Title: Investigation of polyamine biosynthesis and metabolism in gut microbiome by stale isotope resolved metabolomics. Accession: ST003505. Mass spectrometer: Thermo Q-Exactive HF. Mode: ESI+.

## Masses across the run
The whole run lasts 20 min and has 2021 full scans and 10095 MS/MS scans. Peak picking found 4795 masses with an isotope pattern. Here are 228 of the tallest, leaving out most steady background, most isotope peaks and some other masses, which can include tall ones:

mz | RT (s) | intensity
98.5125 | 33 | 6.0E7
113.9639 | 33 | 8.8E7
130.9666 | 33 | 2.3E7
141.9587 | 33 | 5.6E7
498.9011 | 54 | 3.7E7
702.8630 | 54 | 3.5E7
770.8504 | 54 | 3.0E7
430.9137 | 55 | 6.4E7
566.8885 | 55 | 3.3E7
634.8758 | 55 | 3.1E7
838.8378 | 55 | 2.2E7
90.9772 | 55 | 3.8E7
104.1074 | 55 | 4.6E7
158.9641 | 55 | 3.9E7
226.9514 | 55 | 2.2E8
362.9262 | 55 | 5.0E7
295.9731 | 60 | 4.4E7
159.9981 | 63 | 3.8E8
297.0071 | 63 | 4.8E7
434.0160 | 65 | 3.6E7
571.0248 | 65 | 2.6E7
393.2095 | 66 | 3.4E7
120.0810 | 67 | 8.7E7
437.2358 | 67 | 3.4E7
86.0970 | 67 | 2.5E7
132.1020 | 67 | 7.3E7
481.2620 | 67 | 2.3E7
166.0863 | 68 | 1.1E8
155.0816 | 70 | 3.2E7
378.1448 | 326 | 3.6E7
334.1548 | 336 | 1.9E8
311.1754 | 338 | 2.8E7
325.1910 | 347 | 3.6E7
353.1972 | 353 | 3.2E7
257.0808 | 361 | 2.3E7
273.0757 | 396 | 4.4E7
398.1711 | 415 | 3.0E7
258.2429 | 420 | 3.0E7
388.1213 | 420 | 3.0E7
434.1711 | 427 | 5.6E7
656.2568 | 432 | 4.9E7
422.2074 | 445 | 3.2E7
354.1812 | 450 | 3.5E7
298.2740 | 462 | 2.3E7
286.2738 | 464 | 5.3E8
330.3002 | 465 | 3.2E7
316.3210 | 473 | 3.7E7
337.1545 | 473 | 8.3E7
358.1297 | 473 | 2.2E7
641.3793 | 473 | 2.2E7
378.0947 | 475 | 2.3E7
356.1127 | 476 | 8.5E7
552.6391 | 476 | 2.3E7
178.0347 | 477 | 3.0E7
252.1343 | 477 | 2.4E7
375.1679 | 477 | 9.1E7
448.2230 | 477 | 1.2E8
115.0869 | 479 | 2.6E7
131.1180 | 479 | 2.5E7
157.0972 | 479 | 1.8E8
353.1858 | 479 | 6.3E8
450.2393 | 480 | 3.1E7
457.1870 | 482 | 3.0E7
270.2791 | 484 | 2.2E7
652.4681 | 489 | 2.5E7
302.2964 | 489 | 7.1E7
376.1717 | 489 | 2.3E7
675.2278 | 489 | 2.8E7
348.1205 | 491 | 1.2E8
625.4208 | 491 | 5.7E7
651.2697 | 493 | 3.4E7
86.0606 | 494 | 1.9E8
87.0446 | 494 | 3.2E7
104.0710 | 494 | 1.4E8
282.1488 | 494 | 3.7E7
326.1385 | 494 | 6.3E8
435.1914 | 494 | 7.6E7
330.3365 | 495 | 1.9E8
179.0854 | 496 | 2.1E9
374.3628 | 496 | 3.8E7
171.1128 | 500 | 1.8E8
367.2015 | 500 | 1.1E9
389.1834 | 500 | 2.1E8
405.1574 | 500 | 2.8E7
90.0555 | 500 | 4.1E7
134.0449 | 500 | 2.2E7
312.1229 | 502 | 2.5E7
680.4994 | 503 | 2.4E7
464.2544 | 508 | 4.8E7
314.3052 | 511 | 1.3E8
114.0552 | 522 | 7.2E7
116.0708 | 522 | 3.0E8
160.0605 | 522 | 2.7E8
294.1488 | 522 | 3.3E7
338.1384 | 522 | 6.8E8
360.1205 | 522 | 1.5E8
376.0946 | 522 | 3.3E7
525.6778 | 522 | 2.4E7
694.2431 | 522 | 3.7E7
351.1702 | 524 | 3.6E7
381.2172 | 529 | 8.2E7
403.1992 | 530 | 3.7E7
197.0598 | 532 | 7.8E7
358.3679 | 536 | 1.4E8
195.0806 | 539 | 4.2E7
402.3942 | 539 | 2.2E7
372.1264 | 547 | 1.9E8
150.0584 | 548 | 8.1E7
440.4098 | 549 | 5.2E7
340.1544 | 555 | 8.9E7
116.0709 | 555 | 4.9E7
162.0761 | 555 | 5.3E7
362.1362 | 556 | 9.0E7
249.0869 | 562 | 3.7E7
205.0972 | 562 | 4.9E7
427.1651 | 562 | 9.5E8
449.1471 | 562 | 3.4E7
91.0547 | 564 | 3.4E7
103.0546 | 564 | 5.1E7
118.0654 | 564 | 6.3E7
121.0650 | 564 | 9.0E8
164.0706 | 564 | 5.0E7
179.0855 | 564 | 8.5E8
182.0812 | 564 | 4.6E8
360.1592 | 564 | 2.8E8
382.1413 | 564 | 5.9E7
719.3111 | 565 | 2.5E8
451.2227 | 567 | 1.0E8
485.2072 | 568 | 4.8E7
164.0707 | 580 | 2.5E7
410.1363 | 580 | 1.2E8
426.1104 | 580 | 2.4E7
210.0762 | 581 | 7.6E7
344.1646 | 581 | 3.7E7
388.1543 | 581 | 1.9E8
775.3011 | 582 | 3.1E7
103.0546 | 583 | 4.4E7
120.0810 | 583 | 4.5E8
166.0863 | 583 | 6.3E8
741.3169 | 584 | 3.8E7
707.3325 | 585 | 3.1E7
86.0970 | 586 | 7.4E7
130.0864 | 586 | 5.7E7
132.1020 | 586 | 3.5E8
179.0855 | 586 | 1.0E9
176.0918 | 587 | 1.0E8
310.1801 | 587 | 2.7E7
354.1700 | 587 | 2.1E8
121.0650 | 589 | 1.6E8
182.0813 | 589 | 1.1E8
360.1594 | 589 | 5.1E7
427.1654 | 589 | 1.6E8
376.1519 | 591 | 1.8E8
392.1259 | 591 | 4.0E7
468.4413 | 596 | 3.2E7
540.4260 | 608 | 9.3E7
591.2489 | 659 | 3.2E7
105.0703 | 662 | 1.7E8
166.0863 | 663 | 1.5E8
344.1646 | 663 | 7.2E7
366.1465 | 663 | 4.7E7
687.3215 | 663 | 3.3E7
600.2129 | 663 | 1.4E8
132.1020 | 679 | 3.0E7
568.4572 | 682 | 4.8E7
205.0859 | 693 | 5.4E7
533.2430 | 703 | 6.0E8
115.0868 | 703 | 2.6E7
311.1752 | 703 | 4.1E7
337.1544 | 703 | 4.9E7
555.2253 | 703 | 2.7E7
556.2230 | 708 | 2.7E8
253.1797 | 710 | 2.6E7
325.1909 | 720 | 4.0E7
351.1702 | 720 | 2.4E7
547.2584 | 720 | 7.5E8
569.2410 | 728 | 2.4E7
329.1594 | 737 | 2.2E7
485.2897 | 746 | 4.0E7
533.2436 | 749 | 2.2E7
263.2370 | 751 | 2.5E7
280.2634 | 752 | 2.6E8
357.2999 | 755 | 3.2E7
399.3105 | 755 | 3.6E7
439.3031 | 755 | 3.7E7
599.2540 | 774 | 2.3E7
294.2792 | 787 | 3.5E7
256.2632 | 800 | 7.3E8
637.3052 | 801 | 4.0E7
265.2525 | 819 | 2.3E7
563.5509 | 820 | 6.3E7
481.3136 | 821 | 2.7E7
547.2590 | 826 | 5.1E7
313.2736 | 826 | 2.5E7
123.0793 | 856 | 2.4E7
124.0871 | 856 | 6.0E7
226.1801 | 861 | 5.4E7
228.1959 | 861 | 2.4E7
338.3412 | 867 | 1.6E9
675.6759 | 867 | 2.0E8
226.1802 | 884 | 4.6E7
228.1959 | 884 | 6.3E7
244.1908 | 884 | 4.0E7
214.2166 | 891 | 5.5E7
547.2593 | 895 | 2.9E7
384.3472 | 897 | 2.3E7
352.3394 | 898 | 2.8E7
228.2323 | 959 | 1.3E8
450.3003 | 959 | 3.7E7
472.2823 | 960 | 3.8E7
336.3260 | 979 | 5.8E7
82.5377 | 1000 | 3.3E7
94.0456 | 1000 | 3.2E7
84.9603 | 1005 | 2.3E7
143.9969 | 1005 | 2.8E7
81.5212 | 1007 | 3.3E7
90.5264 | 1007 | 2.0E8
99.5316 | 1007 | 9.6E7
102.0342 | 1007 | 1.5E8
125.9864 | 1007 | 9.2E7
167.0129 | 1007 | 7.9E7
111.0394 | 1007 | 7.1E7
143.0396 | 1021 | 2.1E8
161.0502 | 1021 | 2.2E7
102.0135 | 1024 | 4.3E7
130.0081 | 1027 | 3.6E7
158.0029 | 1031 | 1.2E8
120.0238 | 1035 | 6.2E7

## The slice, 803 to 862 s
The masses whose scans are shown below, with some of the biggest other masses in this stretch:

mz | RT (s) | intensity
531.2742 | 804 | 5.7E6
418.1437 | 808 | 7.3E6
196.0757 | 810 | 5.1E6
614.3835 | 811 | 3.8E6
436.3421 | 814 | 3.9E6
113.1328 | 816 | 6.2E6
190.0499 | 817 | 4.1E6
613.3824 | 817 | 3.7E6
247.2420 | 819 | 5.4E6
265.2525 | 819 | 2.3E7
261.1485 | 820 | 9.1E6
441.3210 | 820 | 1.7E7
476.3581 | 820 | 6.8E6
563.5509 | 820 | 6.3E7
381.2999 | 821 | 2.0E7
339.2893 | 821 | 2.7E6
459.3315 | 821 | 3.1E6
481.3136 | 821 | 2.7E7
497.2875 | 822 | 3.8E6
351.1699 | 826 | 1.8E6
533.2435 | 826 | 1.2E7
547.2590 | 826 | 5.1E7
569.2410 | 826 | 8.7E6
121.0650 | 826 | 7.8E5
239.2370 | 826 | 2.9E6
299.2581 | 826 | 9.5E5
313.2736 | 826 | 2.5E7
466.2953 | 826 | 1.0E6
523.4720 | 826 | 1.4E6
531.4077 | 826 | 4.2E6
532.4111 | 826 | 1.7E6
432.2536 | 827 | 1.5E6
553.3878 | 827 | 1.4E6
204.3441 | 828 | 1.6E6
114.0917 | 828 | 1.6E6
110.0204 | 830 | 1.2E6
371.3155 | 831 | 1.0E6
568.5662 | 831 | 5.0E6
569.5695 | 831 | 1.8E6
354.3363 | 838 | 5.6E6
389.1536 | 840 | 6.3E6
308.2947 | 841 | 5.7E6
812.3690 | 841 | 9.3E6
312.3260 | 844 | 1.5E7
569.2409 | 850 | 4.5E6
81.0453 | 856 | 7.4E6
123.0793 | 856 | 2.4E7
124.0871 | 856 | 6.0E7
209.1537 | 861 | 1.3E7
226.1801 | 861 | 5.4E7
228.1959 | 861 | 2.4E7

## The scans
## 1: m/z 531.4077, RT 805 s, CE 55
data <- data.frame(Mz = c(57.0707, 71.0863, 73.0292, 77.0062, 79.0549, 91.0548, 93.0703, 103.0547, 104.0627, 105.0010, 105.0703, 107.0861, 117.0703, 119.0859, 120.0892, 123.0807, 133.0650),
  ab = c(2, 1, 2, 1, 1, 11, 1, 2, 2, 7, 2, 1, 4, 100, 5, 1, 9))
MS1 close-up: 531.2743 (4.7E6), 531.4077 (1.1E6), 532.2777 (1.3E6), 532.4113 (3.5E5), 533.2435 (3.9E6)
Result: [M+H]+ of C30H58O5S; a weak lead is Didodecyl 3,3'-sulphinylbispropionate, CCCCCCCCCCCCOC(=O)CC[S+]([O-])CCC(=O)OCCCCCCCCCCCC or something close to it. Estimated probability 0.53. The spectrum may be mixed.
Peak assignments:
- 91.0548 C7H7+
- 105.0010 C3H5O2S+
- 119.0859 C9H11+
- 133.0650 C9H9O+

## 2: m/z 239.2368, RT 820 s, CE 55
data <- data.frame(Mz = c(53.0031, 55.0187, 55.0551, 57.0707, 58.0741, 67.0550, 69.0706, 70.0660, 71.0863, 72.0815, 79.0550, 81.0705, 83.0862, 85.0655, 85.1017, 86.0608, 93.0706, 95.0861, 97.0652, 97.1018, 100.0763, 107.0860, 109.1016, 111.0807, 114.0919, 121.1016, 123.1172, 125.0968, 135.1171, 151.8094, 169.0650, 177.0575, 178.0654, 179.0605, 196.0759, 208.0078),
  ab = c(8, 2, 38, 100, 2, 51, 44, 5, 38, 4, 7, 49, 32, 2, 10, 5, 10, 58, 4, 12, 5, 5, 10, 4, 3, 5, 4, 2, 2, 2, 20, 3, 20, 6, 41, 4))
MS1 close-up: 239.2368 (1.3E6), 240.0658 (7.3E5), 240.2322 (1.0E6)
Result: Ion formula C16H31O+; adduct and structure open. Estimated probability 1.00. Class: Fatty Acyls.
Peak assignments:
- 55.0551 C4H7+
- 57.0707 C4H9+
- 67.0550 C5H7+
- 69.0706 C5H9+
- 71.0863 C5H11+
- 79.0550 C6H7+
- 81.0705 C6H9+
- 83.0862 C6H11+
- 85.1017 C6H13+
- 93.0706 C7H9+
- 95.0861 C7H11+
- 97.1018 C7H13+
- 107.0860 C8H11+
- 109.1016 C8H13+
- 121.1016 C9H13+

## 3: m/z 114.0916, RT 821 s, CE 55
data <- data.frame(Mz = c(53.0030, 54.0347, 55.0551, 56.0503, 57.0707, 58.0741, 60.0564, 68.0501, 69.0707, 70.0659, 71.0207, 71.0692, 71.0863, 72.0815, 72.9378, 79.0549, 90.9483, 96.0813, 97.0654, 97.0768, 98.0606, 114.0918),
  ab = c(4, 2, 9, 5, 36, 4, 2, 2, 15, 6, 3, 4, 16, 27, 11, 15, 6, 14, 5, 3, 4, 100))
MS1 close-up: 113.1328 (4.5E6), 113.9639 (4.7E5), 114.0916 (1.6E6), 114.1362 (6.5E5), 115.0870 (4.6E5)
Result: Likely formula C6H11NO ([M+H]+, ion C6H12NO+). Estimated probability 0.94.
Possible structures for C6H11NO [M+H]+ (probability):
- 1-imino-4-methylpentan-2-one, CC(C)CC(=O)C=N (0.24)
- Caprolactam, OC1=NCCCCC1 (0.20)
- 2-hydroxyhexanenitrile, CCCCC(O)C#N (0.08)
- 2-hydroxy-3,3-dimethylbutanenitrile, CC(C)(C)C(O)C#N (0.05)
- 1-isocyanato-2-methylbutane, CCC(C)CN=C=O (0.03)
- none of these (0.40)
Peak assignments:
- 53.0030 C3HO+
- 54.0347 C3H4N+
- 55.0551 C4H7+
- 56.0503 C3H6N+
- 57.0707 C4H9+
- 68.0501 C4H6N+
- 69.0707 C5H9+
- 70.0659 C4H8N+
- 71.0863 C5H11+
- 72.0815 C4H10N+
- 79.0549 C6H7+
- 96.0813 C6H10N+
- 97.0654 C6H9O+
- 98.0606 C5H8NO+
- 114.0918 C6H12NO+ precursor

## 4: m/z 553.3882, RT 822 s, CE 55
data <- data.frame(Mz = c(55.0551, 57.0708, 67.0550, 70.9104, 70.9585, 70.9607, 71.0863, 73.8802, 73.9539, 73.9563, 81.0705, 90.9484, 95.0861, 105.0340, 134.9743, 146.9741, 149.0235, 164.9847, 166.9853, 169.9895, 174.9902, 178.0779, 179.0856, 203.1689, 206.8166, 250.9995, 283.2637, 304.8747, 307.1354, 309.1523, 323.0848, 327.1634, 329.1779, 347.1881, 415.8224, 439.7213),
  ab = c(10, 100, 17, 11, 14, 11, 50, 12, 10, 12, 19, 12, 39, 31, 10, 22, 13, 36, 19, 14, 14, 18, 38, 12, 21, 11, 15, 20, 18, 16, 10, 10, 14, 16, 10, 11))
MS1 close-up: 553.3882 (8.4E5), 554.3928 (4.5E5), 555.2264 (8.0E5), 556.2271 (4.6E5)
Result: This mass peaks at the same time as that of scan 1, and the two masses fit one molecule, C30H58O5S, as [M+H]+ there and [M+Na]+ here. The ion is then C30H58NaO5S+.

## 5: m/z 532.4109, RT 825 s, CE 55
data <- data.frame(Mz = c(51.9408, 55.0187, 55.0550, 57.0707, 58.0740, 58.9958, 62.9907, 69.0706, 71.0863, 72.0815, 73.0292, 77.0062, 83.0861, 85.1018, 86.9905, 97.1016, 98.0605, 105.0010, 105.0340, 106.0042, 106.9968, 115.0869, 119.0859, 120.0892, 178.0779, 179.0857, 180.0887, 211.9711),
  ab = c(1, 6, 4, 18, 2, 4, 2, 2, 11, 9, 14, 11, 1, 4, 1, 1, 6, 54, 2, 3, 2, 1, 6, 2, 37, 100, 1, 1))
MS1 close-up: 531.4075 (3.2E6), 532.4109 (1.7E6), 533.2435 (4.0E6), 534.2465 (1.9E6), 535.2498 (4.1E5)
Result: Ion formula C30H59O5S+; adduct and structure open. What was isolated is the M+1 isotope of that ion.

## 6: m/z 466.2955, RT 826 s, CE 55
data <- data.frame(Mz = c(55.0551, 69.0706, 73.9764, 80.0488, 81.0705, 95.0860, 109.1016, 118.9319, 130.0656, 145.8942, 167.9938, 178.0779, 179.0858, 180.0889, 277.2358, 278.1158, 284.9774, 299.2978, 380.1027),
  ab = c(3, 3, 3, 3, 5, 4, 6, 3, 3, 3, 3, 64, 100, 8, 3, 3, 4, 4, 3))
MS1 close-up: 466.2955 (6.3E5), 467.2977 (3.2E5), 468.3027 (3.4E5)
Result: Ion formula probably C29H40NO4+. Estimated probability 0.83. Class: Fluorenes.
Peak assignments:
- 81.0705 C6H9+
- 109.1016 C8H13+
- 178.0779 C14H10+•
- 179.0858 C14H11+

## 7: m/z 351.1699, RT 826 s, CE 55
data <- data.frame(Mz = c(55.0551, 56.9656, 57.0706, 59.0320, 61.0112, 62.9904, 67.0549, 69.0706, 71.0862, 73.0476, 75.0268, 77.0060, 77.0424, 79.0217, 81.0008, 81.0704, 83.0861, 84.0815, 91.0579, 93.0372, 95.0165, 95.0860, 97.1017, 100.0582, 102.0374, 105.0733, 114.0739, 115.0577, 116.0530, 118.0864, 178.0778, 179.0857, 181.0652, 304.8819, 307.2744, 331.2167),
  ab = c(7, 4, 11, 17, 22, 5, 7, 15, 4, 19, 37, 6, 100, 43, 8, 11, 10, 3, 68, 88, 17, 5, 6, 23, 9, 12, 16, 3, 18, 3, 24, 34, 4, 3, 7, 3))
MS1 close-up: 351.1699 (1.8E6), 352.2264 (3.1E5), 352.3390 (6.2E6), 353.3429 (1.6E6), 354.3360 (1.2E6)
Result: Small ions: 97.1017 C7H13+, 83.0861 C6H11+, 81.0704 C6H9+, 69.0706 C5H9+, 67.0549 C5H7+. Candidate ion formulas, none certain: C13H27N4O5S+, score 0.24.

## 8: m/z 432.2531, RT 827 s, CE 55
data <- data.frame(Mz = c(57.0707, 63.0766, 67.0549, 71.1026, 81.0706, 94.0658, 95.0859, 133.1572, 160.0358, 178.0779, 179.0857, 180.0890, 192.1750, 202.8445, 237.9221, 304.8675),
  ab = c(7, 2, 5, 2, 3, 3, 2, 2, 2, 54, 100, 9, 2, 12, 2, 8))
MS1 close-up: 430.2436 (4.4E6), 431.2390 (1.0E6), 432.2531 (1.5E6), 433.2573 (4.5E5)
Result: Ion formula probably C28H34NO3+. Estimated probability 0.65. Class: Fluorenes.
Peak assignments:
- 57.0707 C4H9+
- 67.0549 C5H7+
- 178.0779 C14H10+•
- 179.0857 C14H11+

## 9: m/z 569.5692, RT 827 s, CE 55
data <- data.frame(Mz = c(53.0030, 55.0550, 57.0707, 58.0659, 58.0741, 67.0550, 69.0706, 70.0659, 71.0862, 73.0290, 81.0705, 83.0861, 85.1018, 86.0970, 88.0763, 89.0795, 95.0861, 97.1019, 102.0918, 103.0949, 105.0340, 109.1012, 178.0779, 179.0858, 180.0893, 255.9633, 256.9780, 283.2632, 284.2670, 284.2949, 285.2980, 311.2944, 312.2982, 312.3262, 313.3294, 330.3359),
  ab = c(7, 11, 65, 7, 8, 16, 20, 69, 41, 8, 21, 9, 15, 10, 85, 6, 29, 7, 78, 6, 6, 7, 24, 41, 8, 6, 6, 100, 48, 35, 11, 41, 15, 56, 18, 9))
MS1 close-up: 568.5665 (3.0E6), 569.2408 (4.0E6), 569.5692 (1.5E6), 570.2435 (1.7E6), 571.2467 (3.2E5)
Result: Ion formula probably C36H74NO3+. What was isolated is the M+1 isotope of that ion. Estimated probability 0.78. The spectrum may be mixed.

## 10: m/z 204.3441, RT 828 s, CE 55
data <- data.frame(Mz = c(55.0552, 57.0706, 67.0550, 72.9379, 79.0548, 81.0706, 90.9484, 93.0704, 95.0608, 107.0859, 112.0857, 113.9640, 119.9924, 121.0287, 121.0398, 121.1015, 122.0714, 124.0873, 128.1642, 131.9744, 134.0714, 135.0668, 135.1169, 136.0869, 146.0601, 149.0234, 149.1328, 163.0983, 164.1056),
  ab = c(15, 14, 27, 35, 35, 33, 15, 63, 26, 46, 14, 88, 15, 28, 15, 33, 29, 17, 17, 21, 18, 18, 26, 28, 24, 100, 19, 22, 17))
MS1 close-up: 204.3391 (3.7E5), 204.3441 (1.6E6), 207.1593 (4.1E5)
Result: Unknown.

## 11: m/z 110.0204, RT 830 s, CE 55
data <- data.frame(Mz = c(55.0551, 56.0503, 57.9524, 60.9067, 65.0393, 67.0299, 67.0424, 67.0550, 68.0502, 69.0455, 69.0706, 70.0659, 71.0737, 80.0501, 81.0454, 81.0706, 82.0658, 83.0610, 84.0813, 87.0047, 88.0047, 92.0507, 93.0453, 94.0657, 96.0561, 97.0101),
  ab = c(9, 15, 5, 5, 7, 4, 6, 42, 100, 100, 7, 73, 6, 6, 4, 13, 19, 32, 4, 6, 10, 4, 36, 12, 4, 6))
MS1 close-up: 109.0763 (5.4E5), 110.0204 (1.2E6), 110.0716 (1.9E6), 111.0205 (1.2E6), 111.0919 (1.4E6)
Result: Small ions: 65.0393 C5H5+. The spectrum may be mixed.

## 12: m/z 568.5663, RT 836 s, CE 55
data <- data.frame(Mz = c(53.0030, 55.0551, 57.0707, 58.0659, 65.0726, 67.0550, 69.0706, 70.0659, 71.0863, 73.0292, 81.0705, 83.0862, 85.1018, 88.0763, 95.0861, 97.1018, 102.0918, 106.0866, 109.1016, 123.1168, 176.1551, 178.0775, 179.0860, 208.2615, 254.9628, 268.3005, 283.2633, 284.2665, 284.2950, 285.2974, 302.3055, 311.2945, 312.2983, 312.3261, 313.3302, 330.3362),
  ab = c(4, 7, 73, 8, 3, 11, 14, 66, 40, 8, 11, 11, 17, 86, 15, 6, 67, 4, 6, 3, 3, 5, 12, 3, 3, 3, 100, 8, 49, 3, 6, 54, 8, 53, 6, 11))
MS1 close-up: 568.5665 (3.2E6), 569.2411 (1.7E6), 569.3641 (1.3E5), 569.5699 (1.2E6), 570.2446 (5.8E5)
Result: Ion formula C36H74NO3+; adduct and structure open. Estimated probability 0.99.
Peak assignments:
- 53.0030 C3HO+
- 55.0551 C4H7+
- 57.0707 C4H9+
- 67.0550 C5H7+
- 69.0706 C5H9+
- 71.0863 C5H11+
- 73.0292 C3H5O2+
- 81.0705 C6H9+
- 83.0862 C6H11+
- 85.1018 C6H13+
- 95.0861 C7H11+
- 97.1018 C7H13+
- 109.1016 C8H13+

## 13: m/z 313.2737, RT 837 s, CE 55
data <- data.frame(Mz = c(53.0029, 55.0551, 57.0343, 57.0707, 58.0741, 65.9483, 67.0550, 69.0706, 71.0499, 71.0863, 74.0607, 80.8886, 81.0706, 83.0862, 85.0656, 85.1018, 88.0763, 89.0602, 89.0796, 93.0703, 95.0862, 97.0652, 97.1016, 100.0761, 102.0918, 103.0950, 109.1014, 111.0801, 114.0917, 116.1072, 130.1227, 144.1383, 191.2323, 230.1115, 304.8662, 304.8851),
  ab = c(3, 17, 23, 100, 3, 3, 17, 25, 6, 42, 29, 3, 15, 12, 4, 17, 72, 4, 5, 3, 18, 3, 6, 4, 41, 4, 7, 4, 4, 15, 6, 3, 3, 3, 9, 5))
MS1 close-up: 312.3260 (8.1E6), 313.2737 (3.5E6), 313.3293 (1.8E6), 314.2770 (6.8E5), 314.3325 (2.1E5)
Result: Ion formula C19H37O3+; adduct and structure open. Estimated probability 0.90.
Peak assignments:
- 55.0551 C4H7+
- 57.0343 C3H5O+
- 57.0707 C4H9+
- 67.0550 C5H7+
- 69.0706 C5H9+
- 71.0499 C4H7O+
- 71.0863 C5H11+
- 81.0706 C6H9+
- 83.0862 C6H11+
- 85.1018 C6H13+
- 95.0862 C7H11+
- 97.1016 C7H13+
- 109.1014 C8H13+

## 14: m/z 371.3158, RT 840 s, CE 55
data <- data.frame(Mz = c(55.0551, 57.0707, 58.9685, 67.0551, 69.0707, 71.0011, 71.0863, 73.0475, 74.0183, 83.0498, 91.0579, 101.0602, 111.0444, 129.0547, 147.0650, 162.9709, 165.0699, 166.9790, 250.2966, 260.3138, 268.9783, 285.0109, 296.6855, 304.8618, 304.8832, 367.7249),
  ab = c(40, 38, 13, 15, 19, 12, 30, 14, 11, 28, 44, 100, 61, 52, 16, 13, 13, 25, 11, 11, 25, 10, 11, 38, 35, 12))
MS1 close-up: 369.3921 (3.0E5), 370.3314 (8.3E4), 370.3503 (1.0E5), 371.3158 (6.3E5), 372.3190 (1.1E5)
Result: Ion formula C22H43O4+; adduct and structure open. Estimated probability 0.99.
Peak assignments:
- 55.0551 C4H7+
- 57.0707 C4H9+
- 67.0551 C5H7+
- 69.0707 C5H9+
- 71.0863 C5H11+
- 83.0498 C5H7O+
- 101.0602 C5H9O2+
- 111.0444 C6H7O2+
- 129.0547 C6H9O3+
- 147.0650 C6H11O4+

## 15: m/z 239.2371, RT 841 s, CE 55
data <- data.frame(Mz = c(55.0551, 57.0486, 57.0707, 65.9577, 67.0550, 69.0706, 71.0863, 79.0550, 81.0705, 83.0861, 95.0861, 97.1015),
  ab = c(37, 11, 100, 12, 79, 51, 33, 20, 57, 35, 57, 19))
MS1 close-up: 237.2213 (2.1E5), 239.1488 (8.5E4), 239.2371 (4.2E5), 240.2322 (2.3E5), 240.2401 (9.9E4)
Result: Ion formula C16H31O+; adduct and structure open. Estimated probability 1.00. Class: Fatty Acyls.
Peak assignments:
- 55.0551 C4H7+
- 57.0707 C4H9+
- 67.0550 C5H7+
- 69.0706 C5H9+
- 71.0863 C5H11+
- 79.0550 C6H7+
- 81.0705 C6H9+
- 83.0861 C6H11+
- 95.0861 C7H11+
- 97.1015 C7H13+

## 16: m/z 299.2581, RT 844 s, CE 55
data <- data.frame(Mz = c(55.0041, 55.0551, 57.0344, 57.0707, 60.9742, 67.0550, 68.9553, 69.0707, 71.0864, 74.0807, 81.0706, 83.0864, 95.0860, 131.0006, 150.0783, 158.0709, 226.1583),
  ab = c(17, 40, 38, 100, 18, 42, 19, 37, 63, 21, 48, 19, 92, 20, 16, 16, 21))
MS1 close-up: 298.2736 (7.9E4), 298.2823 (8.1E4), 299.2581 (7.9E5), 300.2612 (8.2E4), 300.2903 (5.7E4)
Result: Ion formula C18H35O3+; adduct and structure open. Estimated probability 1.00.
Peak assignments:
- 55.0551 C4H7+
- 57.0344 C3H5O+
- 57.0707 C4H9+
- 67.0550 C5H7+
- 69.0707 C5H9+
- 71.0864 C5H11+
- 81.0706 C6H9+
- 83.0864 C6H11+
- 95.0860 C7H11+

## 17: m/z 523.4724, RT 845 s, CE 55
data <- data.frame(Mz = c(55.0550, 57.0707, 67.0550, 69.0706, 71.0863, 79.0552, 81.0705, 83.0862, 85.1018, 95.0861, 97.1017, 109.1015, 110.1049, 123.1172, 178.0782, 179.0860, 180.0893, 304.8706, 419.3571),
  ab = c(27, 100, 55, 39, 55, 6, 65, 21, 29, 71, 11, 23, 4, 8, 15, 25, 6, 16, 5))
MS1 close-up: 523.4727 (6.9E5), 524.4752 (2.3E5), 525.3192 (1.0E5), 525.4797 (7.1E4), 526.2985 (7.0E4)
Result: Likely formula C33H64O5 ([M+H-H2O]+, ion C33H63O4+). Estimated probability 0.92. Class: Glycerolipids.
Peak assignments:
- 55.0550 C4H7+
- 57.0707 C4H9+
- 67.0550 C5H7+
- 69.0706 C5H9+
- 71.0863 C5H11+
- 79.0552 C6H7+
- 81.0705 C6H9+
- 83.0862 C6H11+
- 85.1018 C6H13+
- 95.0861 C7H11+
- 97.1017 C7H13+
- 109.1015 C8H13+
- 123.1172 C9H15+

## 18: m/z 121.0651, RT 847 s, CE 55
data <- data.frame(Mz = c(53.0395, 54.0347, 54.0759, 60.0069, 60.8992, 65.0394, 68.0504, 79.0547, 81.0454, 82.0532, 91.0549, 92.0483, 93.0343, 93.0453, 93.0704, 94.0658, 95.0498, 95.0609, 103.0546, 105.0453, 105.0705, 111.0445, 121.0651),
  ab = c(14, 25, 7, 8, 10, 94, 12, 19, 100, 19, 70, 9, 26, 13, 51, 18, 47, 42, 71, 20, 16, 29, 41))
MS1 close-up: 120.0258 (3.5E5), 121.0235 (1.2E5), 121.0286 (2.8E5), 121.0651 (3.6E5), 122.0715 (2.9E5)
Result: Ion formula C8H9O+; adduct and structure open. Possibly formed in the source. Estimated probability 1.00. The spectrum may be mixed.
Peak assignments:
- 53.0395 C4H5+
- 65.0394 C5H5+
- 79.0547 C6H7+
- 91.0549 C7H7+
- 93.0343 C6H5O+
- 93.0704 C7H9+
- 95.0498 C6H7O+
- 103.0546 C8H7+
- 121.0651 C8H9O+ precursor

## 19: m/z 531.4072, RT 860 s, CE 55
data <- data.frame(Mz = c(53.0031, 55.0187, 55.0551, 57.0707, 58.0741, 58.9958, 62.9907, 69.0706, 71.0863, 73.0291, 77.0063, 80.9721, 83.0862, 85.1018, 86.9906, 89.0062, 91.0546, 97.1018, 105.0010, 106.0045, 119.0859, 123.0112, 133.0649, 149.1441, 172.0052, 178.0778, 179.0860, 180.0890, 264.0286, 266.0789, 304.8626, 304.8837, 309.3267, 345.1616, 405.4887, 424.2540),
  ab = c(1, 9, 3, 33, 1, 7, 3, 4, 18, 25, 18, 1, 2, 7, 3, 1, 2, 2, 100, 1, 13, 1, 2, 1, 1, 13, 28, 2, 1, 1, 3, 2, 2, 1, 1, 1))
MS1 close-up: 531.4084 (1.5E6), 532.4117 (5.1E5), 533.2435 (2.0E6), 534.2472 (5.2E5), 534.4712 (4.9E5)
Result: [M+H]+ of C30H58O5S; probably CCCCCCCCCCCCOC(=O)CCSCCC(=O)OCCCCCCC(O)CCCCC or a near isomer. Estimated probability 0.83. Class: Carboxylic acids and derivatives.
Peak assignments:
- 55.0187 C3H3O+
- 57.0707 C4H9+
- 58.9958 C2H3S+
- 69.0706 C5H9+
- 71.0863 C5H11+
- 73.0291 C3H5O2+
- 77.0063 C2H5OS+
- 85.1018 C6H13+
- 105.0010 C3H5O2S+
- 119.0859 C9H11+

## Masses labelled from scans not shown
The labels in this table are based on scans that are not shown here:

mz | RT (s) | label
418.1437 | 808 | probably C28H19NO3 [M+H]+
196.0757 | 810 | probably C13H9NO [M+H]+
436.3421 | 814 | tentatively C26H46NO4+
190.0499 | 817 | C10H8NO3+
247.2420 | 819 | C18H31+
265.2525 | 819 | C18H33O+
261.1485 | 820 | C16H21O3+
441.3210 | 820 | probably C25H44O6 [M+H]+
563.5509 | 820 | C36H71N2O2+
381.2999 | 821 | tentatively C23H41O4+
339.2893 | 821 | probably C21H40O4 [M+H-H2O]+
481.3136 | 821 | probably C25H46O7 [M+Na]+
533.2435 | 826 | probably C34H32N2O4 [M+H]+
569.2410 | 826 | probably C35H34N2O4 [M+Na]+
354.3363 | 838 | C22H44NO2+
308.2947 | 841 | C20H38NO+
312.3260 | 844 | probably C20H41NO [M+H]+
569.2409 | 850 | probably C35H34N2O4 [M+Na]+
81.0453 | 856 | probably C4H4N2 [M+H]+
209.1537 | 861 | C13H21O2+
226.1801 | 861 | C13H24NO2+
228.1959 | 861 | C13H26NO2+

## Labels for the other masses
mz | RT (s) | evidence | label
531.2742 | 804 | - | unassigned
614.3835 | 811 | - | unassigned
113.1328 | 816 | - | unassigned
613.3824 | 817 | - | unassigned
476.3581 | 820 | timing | probably [M+NH4]+ of the molecule that gives 481.3136 (C25H46O7)
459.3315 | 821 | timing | probably [M+H]+ of the molecule that gives 481.3136 (C25H46O7)
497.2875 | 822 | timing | probably [M+K]+ of the molecule that gives 481.3136 (C25H46O7)
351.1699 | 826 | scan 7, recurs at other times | unassigned (perhaps background, or a peak's tail)
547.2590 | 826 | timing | probably [M+H]+ of the molecule that gives 569.2410 (C35H34N2O4)
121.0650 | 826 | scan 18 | C8H9O+ (the spectrum may be mixed)
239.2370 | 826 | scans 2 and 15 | C16H31O+
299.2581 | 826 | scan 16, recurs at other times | C18H35O3+ (perhaps background, or a peak's tail)
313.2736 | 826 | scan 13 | C19H37O3+
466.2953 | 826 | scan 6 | tentatively C29H40NO4+
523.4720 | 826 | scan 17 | probably C33H64O5 [M+H-H2O]+
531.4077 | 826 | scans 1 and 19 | likely CCCCCCCCCCCCOC(=O)CCSCCC(=O)OCCCCCCC(O)CCCCC or an isomer, C30H58O5S [M+H]+, usually a lab contaminant
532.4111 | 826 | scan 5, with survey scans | probably an isotope peak of 531.4077
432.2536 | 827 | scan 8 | tentatively C28H34NO3+
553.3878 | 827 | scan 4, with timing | probably [M+Na]+ of the molecule that gives 531.4077 (likely CCCCCCCCCCCCOC(=O)CCSCCC(=O)OCCCCCCC(O)CCCCC or an isomer), usually a lab contaminant
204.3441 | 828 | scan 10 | unassigned
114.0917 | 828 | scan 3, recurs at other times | probably C6H11NO [M+H]+ (perhaps background, or a peak's tail)
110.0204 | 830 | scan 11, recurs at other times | unassigned (perhaps background, or a peak's tail)
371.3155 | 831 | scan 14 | C22H43O4+
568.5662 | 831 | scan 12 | C36H74NO3+
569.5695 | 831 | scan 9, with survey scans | probably an isotope peak of 568.5662
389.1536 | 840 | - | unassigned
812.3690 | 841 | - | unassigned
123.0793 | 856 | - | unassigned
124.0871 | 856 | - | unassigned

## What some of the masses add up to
- At 821 s, 4 masses probably come from one molecule, C25H46O7: 481.3136 [M+Na]+, 459.3315 [M+H]+, 476.3581 [M+NH4]+ and 497.2875 [M+K]+.
- At 826 s, 2 masses probably come from one molecule, C35H34N2O4: 569.2410 [M+Na]+ and 547.2590 [M+H]+.
- At 826 s, 2 masses probably come from one molecule, likely CCCCCCCCCCCCOC(=O)CCSCCC(=O)OCCCCCCC(O)CCCCC or an isomer (C30H58O5S), usually a lab contaminant: 531.4077 [M+H]+ and 553.3878 [M+Na]+.